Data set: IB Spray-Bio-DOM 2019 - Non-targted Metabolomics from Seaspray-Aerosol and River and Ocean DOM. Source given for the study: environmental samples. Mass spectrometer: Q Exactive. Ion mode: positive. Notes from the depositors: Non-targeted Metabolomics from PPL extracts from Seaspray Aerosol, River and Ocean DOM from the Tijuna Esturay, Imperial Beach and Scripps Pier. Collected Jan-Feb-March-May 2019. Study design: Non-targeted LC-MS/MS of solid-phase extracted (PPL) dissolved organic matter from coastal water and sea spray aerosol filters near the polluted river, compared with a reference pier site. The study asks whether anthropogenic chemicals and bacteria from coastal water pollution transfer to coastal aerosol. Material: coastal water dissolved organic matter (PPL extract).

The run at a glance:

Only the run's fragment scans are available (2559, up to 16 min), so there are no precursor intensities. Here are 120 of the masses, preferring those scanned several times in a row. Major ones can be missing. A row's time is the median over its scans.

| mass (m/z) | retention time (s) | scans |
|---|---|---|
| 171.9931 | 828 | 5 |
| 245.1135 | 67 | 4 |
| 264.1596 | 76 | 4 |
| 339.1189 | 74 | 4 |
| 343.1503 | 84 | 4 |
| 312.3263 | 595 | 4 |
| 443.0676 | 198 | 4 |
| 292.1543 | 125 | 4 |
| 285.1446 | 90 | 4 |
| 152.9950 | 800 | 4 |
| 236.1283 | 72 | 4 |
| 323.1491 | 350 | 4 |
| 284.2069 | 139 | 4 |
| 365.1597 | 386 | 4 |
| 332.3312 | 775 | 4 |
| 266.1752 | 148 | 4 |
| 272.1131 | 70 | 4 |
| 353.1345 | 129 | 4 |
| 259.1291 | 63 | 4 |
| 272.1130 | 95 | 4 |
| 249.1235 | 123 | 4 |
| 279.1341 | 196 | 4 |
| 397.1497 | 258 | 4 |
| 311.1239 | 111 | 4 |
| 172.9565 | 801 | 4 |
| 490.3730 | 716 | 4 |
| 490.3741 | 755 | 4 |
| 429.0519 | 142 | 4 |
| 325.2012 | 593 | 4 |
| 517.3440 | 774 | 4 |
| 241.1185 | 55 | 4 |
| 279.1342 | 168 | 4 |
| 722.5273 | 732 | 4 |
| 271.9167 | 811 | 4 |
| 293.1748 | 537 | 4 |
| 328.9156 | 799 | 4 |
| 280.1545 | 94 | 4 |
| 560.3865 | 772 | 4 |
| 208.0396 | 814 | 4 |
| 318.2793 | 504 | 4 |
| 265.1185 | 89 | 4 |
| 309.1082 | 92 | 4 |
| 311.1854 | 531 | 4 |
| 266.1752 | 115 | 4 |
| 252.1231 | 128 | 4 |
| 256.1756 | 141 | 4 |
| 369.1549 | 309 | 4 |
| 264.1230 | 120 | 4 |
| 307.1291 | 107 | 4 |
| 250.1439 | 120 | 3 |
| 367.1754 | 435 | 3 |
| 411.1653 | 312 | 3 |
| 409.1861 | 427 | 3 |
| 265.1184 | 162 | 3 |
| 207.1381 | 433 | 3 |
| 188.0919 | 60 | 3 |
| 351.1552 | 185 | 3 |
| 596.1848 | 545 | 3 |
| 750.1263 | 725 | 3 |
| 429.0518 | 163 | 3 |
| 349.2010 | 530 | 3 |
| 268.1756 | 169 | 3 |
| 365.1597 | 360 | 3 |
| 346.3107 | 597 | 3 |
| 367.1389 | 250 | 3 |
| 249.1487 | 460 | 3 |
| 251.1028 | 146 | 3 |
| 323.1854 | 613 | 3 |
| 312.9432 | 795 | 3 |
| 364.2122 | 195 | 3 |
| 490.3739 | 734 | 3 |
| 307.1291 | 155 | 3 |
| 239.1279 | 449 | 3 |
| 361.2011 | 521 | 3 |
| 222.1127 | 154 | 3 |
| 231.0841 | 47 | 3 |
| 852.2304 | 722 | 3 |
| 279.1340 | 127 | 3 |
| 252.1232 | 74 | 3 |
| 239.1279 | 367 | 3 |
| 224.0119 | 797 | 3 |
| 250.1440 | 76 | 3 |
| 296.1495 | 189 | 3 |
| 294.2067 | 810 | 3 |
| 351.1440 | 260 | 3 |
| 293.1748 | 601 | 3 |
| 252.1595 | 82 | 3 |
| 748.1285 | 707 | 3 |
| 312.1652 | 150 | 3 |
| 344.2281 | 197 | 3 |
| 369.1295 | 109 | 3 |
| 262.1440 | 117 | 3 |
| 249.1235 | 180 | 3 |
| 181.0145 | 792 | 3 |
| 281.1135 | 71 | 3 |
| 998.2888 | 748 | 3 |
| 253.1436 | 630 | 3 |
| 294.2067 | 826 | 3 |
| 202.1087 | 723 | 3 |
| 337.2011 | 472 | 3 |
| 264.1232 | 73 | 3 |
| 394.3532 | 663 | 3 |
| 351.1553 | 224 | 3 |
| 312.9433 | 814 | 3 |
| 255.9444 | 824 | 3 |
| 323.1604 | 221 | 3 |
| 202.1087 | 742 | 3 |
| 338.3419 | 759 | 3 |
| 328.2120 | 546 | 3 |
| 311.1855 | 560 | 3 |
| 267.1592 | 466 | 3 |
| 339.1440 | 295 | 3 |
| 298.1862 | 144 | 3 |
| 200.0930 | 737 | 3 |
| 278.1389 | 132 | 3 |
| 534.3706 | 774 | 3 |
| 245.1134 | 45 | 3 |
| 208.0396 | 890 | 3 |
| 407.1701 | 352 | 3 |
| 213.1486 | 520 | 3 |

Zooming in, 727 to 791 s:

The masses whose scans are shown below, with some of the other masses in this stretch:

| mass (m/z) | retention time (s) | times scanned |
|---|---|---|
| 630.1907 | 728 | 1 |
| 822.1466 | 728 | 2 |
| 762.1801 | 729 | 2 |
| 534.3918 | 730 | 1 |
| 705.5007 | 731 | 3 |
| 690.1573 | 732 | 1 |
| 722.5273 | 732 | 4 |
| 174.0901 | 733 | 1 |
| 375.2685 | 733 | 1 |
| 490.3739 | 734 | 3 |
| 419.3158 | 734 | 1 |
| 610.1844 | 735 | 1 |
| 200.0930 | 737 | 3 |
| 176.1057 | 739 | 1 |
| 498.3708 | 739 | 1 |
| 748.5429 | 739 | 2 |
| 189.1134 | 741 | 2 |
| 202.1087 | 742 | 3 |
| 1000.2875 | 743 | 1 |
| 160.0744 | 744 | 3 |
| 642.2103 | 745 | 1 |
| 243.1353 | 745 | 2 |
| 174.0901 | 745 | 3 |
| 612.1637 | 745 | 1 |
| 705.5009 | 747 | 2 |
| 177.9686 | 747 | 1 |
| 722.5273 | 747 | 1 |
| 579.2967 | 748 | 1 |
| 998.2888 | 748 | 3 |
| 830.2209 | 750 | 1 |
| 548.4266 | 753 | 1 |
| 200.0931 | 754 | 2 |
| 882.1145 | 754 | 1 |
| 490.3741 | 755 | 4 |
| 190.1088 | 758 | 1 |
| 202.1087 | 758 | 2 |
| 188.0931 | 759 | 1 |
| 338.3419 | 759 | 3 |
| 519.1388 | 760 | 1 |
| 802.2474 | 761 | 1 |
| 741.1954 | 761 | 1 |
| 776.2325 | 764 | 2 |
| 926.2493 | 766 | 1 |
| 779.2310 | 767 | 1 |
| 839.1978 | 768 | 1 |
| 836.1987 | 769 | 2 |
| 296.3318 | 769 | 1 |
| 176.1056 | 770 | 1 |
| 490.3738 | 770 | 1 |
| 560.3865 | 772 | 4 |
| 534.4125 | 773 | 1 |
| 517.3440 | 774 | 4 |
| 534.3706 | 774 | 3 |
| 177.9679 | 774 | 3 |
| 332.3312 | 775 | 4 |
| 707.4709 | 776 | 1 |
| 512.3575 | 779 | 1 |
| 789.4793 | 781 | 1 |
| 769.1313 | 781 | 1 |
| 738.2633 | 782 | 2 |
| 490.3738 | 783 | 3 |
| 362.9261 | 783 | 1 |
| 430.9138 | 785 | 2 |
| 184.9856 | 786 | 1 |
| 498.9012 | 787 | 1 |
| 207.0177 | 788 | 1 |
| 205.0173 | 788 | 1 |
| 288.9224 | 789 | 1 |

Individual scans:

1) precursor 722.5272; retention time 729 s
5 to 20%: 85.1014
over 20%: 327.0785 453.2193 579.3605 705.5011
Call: Tentative composition C45H73NO4P+.
Peak formulas, by exact mass: 85.1014 C6H13+; 327.0785 C18H16O4P+; 453.2193 C27H34O4P+; 579.3605 C36H52O4P+ (loss of C9H21N); 705.5011 C45H70O4P+ (loss of NH3)
Possible structures for C45H69O4P [M+NH4]+ (probability): tris(4-nonylphenyl) phosphate, CCCCCCCCCc1ccc(OP(=O)(Oc2ccc(CCCCCCCCC)cc2)Oc2ccc(CCCCCCCCC)cc2)cc1, p=20%; tris(2-nonylphenyl) phosphate, CCCCCCCCCc1ccccc1OP(=O)(Oc1ccccc1CCCCCCCCC)Oc1ccccc1CCCCCCCCC, p=5%; (3-nonylphenyl) bis(4-nonylphenyl) phosphate, CCCCCCCCCc1ccc(OP(=O)(Oc2ccc(CCCCCCCCC)cc2)Oc2cccc(CCCCCCCCC)c2)cc1, p=3%; CC(C)CCCCCCc1ccc(OP(=O)(Oc2ccc(CCCCCCC(C)C)cc2)Oc2ccc(CCCCCCC(C)C)cc2)cc1 (in silico), p=3%; not listed, p=69%

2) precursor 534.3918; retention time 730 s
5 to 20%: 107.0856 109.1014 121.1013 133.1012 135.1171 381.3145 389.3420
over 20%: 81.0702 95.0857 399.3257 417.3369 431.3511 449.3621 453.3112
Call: Tentative composition C29H57ClNO5+.
Peak formulas, by exact mass: 81.0702 C6H9+; 95.0857 C7H11+; 107.0856 C8H11+; 109.1014 C8H13+; 121.1013 C9H13+; 133.1012 C10H13+; 135.1171 C10H15+; 389.3420 C26H45O2+

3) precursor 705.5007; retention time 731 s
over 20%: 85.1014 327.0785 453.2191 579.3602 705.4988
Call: Tentative composition C45H70O4P+. Class: Organic phosphoric acids and derivatives.
Peak formulas, by exact mass: 85.1014 C6H13+; 327.0785 C18H16O4P+; 453.2191 C27H34O4P+; 579.3602 C36H52O4P+ (loss of C9H18); 705.4988 C45H70O4P+ precursor
Possible structures for C45H69O4P [M+H]+ (probability): tris(2-nonylphenyl) phosphate, CCCCCCCCCc1ccccc1OP(=O)(Oc1ccccc1CCCCCCCCC)Oc1ccccc1CCCCCCCCC, p=9%; tris[2-(7-methyloctyl)phenyl] phosphate, CC(C)CCCCCCc1ccccc1OP(=O)(Oc1ccccc1CCCCCCC(C)C)Oc1ccccc1CCCCCCC(C)C, p=7%; tris(4-nonylphenyl) phosphate, CCCCCCCCCc1ccc(OP(=O)(Oc2ccc(CCCCCCCCC)cc2)Oc2ccc(CCCCCCCCC)cc2)cc1, p=7%; CCCCCCC(C)(C)c1ccc(OP(=O)(Oc2ccc(C(C)(C)CCCCCC)cc2)Oc2ccc(C(C)(C)CCCCCC)cc2)cc1 (in silico), p=4%; not listed, p=73%

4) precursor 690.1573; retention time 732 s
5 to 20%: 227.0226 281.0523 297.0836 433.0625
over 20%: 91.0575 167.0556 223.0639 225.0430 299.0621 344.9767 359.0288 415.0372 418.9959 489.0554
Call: Likely siloxane background ion.

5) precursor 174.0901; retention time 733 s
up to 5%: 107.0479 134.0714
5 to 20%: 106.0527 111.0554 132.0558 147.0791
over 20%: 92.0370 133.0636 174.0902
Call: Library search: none. No formula scored well. Low-mass fragments fit 134.0714 C7H8N3+, 132.0558 C7H6N3+.

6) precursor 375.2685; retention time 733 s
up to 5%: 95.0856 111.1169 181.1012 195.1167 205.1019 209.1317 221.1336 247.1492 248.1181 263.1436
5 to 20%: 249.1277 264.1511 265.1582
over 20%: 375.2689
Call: Tentative composition C27H35O+.
Peak formulas, by exact mass: 95.0856 C7H11+; 111.1169 C8H15+; 181.1012 C14H13+ (loss of C13H22O); 195.1167 C15H15+ (loss of C12H20O); 205.1019 C16H13+ (loss of C11H22O); 209.1317 C16H17+ (loss of C11H18O); 221.1336 C17H17+ (loss of C10H18O); 247.1492 C19H19+ (loss of C8H16O); 249.1277 C18H17O+ (loss of C9H18); 263.1436 C19H19O+ (loss of C8H16); 264.1511 C19H20O+•; 265.1582 C19H21O+ (loss of C8H14); 375.2689 C27H35O+ precursor

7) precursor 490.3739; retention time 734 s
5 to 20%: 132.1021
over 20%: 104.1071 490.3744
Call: [M+H]+ of C26H51NO7; probably LDGCC 16:0, CCCCCCCCCCCCCCCC(=O)OCC(O)COC(OCC[N+](C)(C)C)C(=O)[O-] or a near isomer.
Peak formulas, by exact mass: 104.1071 C5H14NO+; 132.1021 C6H14NO2+; 490.3744 C26H52NO7+ precursor

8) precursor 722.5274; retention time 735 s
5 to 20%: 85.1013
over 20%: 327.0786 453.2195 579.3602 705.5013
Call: Tentative composition C45H73NO4P+.
Peak formulas, by exact mass: 85.1013 C6H13+; 327.0786 C18H16O4P+; 453.2195 C27H34O4P+; 579.3602 C36H52O4P+ (loss of C9H21N); 705.5013 C45H70O4P+ (loss of NH3)
Possible structures for C45H69O4P [M+NH4]+ (probability): tris(4-nonylphenyl) phosphate, CCCCCCCCCc1ccc(OP(=O)(Oc2ccc(CCCCCCCCC)cc2)Oc2ccc(CCCCCCCCC)cc2)cc1, p=20%; tris(2-nonylphenyl) phosphate, CCCCCCCCCc1ccccc1OP(=O)(Oc1ccccc1CCCCCCCCC)Oc1ccccc1CCCCCCCCC, p=5%; (3-nonylphenyl) bis(4-nonylphenyl) phosphate, CCCCCCCCCc1ccc(OP(=O)(Oc2ccc(CCCCCCCCC)cc2)Oc2cccc(CCCCCCCCC)c2)cc1, p=3%; CC(C)CCCCCCc1ccc(OP(=O)(Oc2ccc(CCCCCCC(C)C)cc2)Oc2ccc(CCCCCCC(C)C)cc2)cc1 (in silico), p=3%; not listed, p=69%

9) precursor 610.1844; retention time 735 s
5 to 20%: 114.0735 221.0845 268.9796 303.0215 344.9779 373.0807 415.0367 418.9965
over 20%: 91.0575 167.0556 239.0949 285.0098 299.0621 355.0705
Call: Likely siloxane background ion.

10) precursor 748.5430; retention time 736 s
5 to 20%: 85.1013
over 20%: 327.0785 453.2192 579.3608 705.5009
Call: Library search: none. Tentative formulas, best first: C47H75NO4P+ 0.19. Low-mass fragments fit 85.1013 C6H13+.

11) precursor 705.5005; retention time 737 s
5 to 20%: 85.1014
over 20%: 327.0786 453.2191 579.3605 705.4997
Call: Tentative composition C45H70O4P+.
Peak formulas, by exact mass: 85.1014 C6H13+; 327.0786 C18H16O4P+; 453.2191 C27H34O4P+; 579.3605 C36H52O4P+ (loss of C9H18); 705.4997 C45H70O4P+ precursor
Possible structures for C45H69O4P [M+H]+ (probability): tris(2-nonylphenyl) phosphate, CCCCCCCCCc1ccccc1OP(=O)(Oc1ccccc1CCCCCCCCC)Oc1ccccc1CCCCCCCCC, p=9%; tris[2-(7-methyloctyl)phenyl] phosphate, CC(C)CCCCCCc1ccccc1OP(=O)(Oc1ccccc1CCCCCCC(C)C)Oc1ccccc1CCCCCCC(C)C, p=7%; tris(4-nonylphenyl) phosphate, CCCCCCCCCc1ccc(OP(=O)(Oc2ccc(CCCCCCCCC)cc2)Oc2ccc(CCCCCCCCC)cc2)cc1, p=7%; CCCCCCC(C)(C)c1ccc(OP(=O)(Oc2ccc(C(C)(C)CCCCCC)cc2)Oc2ccc(C(C)(C)CCCCCC)cc2)cc1 (in silico), p=4%; not listed, p=73%

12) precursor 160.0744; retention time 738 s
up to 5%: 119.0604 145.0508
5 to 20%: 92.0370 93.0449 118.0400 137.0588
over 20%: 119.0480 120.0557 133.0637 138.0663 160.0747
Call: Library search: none. No formula scored well. Precursor loses HCN to 133.0637. Low-mass fragments fit 120.0557 C6H6N3+, 118.0400 C6H4N3+, 93.0449 C5H5N2+.

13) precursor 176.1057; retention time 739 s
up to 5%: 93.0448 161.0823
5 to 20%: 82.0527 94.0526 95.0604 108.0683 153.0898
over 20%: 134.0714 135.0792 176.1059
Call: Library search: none. No formula scored well. Low-mass fragments fit 134.0714 C7H8N3+.

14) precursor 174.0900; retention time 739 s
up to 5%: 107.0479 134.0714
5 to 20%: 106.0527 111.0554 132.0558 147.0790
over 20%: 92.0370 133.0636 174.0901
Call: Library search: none. No formula scored well. Precursor loses HCN to 147.0790. Low-mass fragments fit 132.0558 C7H6N3+.

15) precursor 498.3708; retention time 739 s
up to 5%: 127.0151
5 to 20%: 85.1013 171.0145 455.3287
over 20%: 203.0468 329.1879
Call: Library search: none. Tentative formulas, best first: C28H53NO4P+ 0.33. Low-mass fragments fit 85.1013 C6H13+.

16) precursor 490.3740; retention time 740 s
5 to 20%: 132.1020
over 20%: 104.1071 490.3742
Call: [M+H]+ of C26H51NO7; probably LDGCC 16:0, CCCCCCCCCCCCCCCC(=O)OCC(O)COC(OCC[N+](C)(C)C)C(=O)[O-] or a near isomer.
Peak formulas, by exact mass: 104.1071 C5H14NO+; 132.1020 C6H14NO2+; 490.3742 C26H52NO7+ precursor

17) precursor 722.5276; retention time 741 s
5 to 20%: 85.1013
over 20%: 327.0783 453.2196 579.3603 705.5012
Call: Tentative composition C45H73NO4P+.
Peak formulas, by exact mass: 85.1013 C6H13+; 327.0783 C18H16O4P+; 453.2196 C27H34O4P+; 579.3603 C36H52O4P+ (loss of C9H21N); 705.5012 C45H70O4P+ (loss of NH3)
Possible structures for C45H69O4P [M+NH4]+ (probability): tris(4-nonylphenyl) phosphate, CCCCCCCCCc1ccc(OP(=O)(Oc2ccc(CCCCCCCCC)cc2)Oc2ccc(CCCCCCCCC)cc2)cc1, p=20%; tris(2-nonylphenyl) phosphate, CCCCCCCCCc1ccccc1OP(=O)(Oc1ccccc1CCCCCCCCC)Oc1ccccc1CCCCCCCCC, p=5%; (3-nonylphenyl) bis(4-nonylphenyl) phosphate, CCCCCCCCCc1ccc(OP(=O)(Oc2ccc(CCCCCCCCC)cc2)Oc2cccc(CCCCCCCCC)c2)cc1, p=3%; CC(C)CCCCCCc1ccc(OP(=O)(Oc2ccc(CCCCCCC(C)C)cc2)Oc2ccc(CCCCCCC(C)C)cc2)cc1 (in silico), p=3%; not listed, p=69%

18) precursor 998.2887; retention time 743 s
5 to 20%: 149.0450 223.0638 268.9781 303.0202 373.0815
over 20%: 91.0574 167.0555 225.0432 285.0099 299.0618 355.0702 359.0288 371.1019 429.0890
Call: Likely siloxane background ion.

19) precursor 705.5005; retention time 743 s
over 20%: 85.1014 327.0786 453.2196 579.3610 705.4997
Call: Tentative composition C45H70O4P+.
Peak formulas, by exact mass: 85.1014 C6H13+; 327.0786 C18H16O4P+; 453.2196 C27H34O4P+; 579.3610 C36H52O4P+ (loss of C9H18); 705.4997 C45H70O4P+ precursor
Possible structures for C45H69O4P [M+H]+ (probability): tris(2-nonylphenyl) phosphate, CCCCCCCCCc1ccccc1OP(=O)(Oc1ccccc1CCCCCCCCC)Oc1ccccc1CCCCCCCCC, p=9%; tris[2-(7-methyloctyl)phenyl] phosphate, CC(C)CCCCCCc1ccccc1OP(=O)(Oc1ccccc1CCCCCCC(C)C)Oc1ccccc1CCCCCCC(C)C, p=7%; tris(4-nonylphenyl) phosphate, CCCCCCCCCc1ccc(OP(=O)(Oc2ccc(CCCCCCCCC)cc2)Oc2ccc(CCCCCCCCC)cc2)cc1, p=7%; CCCCCCC(C)(C)c1ccc(OP(=O)(Oc2ccc(C(C)(C)CCCCCC)cc2)Oc2ccc(C(C)(C)CCCCCC)cc2)cc1 (in silico), p=4%; not listed, p=73%

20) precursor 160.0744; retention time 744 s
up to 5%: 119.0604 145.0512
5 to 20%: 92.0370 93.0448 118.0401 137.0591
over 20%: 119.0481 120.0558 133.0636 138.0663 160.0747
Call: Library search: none. No formula scored well. Precursor loses HCN to 133.0636. Low-mass fragments fit 120.0558 C6H6N3+, 118.0401 C6H4N3+, 93.0448 C5H5N2+.

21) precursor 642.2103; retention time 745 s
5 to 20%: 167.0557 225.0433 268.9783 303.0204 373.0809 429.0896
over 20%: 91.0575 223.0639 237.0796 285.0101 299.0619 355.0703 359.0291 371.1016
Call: Likely siloxane background ion.

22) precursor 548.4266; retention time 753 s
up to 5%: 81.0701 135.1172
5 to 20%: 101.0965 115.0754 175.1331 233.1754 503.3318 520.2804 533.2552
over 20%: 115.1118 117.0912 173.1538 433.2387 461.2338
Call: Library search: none. No formula scored well. Low-mass fragments fit 173.1538 C10H21O2+, 117.0912 C6H13O2+, 115.1118 C7H15O+, 115.0754 C6H11O2+, 101.0965 C6H13O+.

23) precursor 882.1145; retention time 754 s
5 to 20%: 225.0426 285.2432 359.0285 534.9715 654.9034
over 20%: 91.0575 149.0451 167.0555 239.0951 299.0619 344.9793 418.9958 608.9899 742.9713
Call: Likely siloxane background ion.

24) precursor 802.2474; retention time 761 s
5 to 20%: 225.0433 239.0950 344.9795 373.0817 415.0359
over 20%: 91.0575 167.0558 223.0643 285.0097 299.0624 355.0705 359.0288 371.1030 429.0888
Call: Likely siloxane background ion.

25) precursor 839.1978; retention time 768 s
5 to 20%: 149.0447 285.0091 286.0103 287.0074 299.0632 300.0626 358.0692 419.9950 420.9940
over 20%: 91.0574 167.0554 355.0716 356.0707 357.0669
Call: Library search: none. No formula scored well. Low-mass fragments fit 149.0447 C5H9O5+.

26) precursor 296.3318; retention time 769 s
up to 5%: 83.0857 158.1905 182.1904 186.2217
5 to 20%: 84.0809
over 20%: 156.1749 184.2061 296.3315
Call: Likely formula C20H42N ([M]+, ion C20H42N+).
Peak formulas, by exact mass: 83.0857 C6H11+; 84.0809 C5H10N+; 156.1749 C10H22N+ (loss of C10H20); 158.1905 C10H24N+ (loss of C10H18); 182.1904 C12H24N+ (loss of C8H18); 184.2061 C12H26N+ (loss of C8H16); 186.2217 C12H28N+ (loss of C8H14); 296.3315 C20H42N+ precursor

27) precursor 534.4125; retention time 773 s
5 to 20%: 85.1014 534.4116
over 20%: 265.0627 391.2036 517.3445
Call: Ion formula C30H57NNaO5+; adduct and structure open. This ion alone may not settle the call. Some main peaks are unassigned, so the spectrum may be mixed.

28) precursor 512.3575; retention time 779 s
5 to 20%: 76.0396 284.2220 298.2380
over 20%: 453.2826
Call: [M+Na]+ of C26H51NO7; a weak lead is LDGCC 16:0, CCCCCCCCCCCCCCCC(=O)OCC(O)COC(OCC[N+](C)(C)C)C(=O)[O-] or something close to it. This ion alone may not settle the call.
Peak formulas, by exact mass: 76.0396 C2H6NO2+; 284.2220 C16H30NO3+; 298.2380 C17H32NO3+; 453.2826 C23H42NaO7+ (loss of C3H9N)

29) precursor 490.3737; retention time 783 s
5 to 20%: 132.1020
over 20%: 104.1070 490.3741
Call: Elutes with scan 28, and the two masses fit one molecule, C26H51NO7, as [M+Na]+ there and [M+H]+ here. [M+H]+ of C26H51NO7; probably LDGCC 16:0, CCCCCCCCCCCCCCCC(=O)OCC(O)COC(OCC[N+](C)(C)C)C(=O)[O-] or a near isomer.
Peak formulas, by exact mass: 104.1070 C5H14NO+; 132.1020 C6H14NO2+; 490.3741 C26H52NO7+ precursor

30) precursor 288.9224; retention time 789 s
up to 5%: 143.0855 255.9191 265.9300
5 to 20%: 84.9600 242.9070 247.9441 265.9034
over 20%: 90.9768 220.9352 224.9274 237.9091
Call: Likely inorganic or metal-containing ion. This scan alone may not settle the call.

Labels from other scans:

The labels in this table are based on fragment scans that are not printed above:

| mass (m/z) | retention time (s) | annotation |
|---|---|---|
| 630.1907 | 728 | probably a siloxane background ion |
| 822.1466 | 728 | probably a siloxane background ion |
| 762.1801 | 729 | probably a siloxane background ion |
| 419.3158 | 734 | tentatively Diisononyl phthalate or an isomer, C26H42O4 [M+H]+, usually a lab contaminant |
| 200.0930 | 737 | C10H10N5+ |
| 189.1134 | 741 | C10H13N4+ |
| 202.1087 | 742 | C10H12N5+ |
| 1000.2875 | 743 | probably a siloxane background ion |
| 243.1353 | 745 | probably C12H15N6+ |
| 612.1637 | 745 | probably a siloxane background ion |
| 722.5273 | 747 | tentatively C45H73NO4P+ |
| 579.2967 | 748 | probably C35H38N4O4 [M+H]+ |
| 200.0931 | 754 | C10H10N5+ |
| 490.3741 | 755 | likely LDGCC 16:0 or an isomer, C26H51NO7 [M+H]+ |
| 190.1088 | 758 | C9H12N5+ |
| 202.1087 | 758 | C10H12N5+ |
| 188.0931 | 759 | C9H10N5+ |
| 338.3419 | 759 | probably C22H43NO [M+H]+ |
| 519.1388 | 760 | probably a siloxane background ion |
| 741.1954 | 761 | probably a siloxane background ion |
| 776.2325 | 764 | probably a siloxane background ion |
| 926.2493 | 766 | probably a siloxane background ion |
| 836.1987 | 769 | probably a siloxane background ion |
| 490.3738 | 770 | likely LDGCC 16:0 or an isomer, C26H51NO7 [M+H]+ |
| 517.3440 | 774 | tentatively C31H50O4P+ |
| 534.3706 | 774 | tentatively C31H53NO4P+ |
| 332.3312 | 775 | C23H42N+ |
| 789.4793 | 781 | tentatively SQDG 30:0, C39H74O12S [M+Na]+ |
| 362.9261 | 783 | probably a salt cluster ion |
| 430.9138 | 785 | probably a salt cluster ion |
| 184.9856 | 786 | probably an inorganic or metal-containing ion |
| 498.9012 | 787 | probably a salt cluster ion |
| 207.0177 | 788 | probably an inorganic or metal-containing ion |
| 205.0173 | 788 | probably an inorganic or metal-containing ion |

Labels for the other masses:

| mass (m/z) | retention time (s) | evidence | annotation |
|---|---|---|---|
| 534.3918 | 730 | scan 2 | tentatively C29H57ClNO5+ |
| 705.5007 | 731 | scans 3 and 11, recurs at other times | tentatively C45H70O4P+ (perhaps background, or a peak's tail) |
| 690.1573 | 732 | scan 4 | probably a siloxane background ion |
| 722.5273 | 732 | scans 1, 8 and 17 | tentatively C45H73NO4P+ |
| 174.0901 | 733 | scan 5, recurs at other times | unlabelled (perhaps background, or a peak's tail) |
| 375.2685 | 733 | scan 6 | tentatively C27H35O+ |
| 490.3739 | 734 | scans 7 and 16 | likely LDGCC 16:0 or an isomer, C26H51NO7 [M+H]+ |
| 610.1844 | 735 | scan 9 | probably a siloxane background ion |
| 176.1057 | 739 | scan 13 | unlabelled |
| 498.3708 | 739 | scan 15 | unlabelled |
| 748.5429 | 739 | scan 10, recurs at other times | unlabelled (perhaps background, or a peak's tail) |
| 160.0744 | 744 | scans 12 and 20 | unlabelled |
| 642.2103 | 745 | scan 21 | probably a siloxane background ion |
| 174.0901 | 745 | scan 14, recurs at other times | unlabelled (perhaps background, or a peak's tail) |
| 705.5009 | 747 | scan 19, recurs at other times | tentatively C45H70O4P+ (perhaps background, or a peak's tail) |
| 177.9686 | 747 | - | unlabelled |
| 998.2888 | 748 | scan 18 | probably a siloxane background ion |
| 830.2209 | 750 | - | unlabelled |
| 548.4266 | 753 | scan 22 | unlabelled |
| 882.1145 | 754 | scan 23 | probably a siloxane background ion |
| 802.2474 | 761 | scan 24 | probably a siloxane background ion |
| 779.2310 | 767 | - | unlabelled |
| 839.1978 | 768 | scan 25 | unlabelled |
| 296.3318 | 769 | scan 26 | probably C20H42N [M]+ |
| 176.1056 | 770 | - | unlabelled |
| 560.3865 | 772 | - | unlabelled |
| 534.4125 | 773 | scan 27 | probably C30H57NNaO5+ (the spectrum may be mixed) |
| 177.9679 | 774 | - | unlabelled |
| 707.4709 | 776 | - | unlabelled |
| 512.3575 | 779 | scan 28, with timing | probably [M+Na]+ of the molecule that gives 490.3738 (likely LDGCC 16:0 or an isomer) |
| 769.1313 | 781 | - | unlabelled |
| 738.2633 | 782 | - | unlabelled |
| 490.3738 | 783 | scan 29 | likely LDGCC 16:0 or an isomer, C26H51NO7 [M+H]+ |
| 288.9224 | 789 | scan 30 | probably an inorganic or metal-containing ion |

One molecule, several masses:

- At 783 s, 2 masses probably come from one molecule, likely LDGCC 16:0 or an isomer (C26H51NO7): 490.3738 [M+H]+ and 512.3575 [M+Na]+.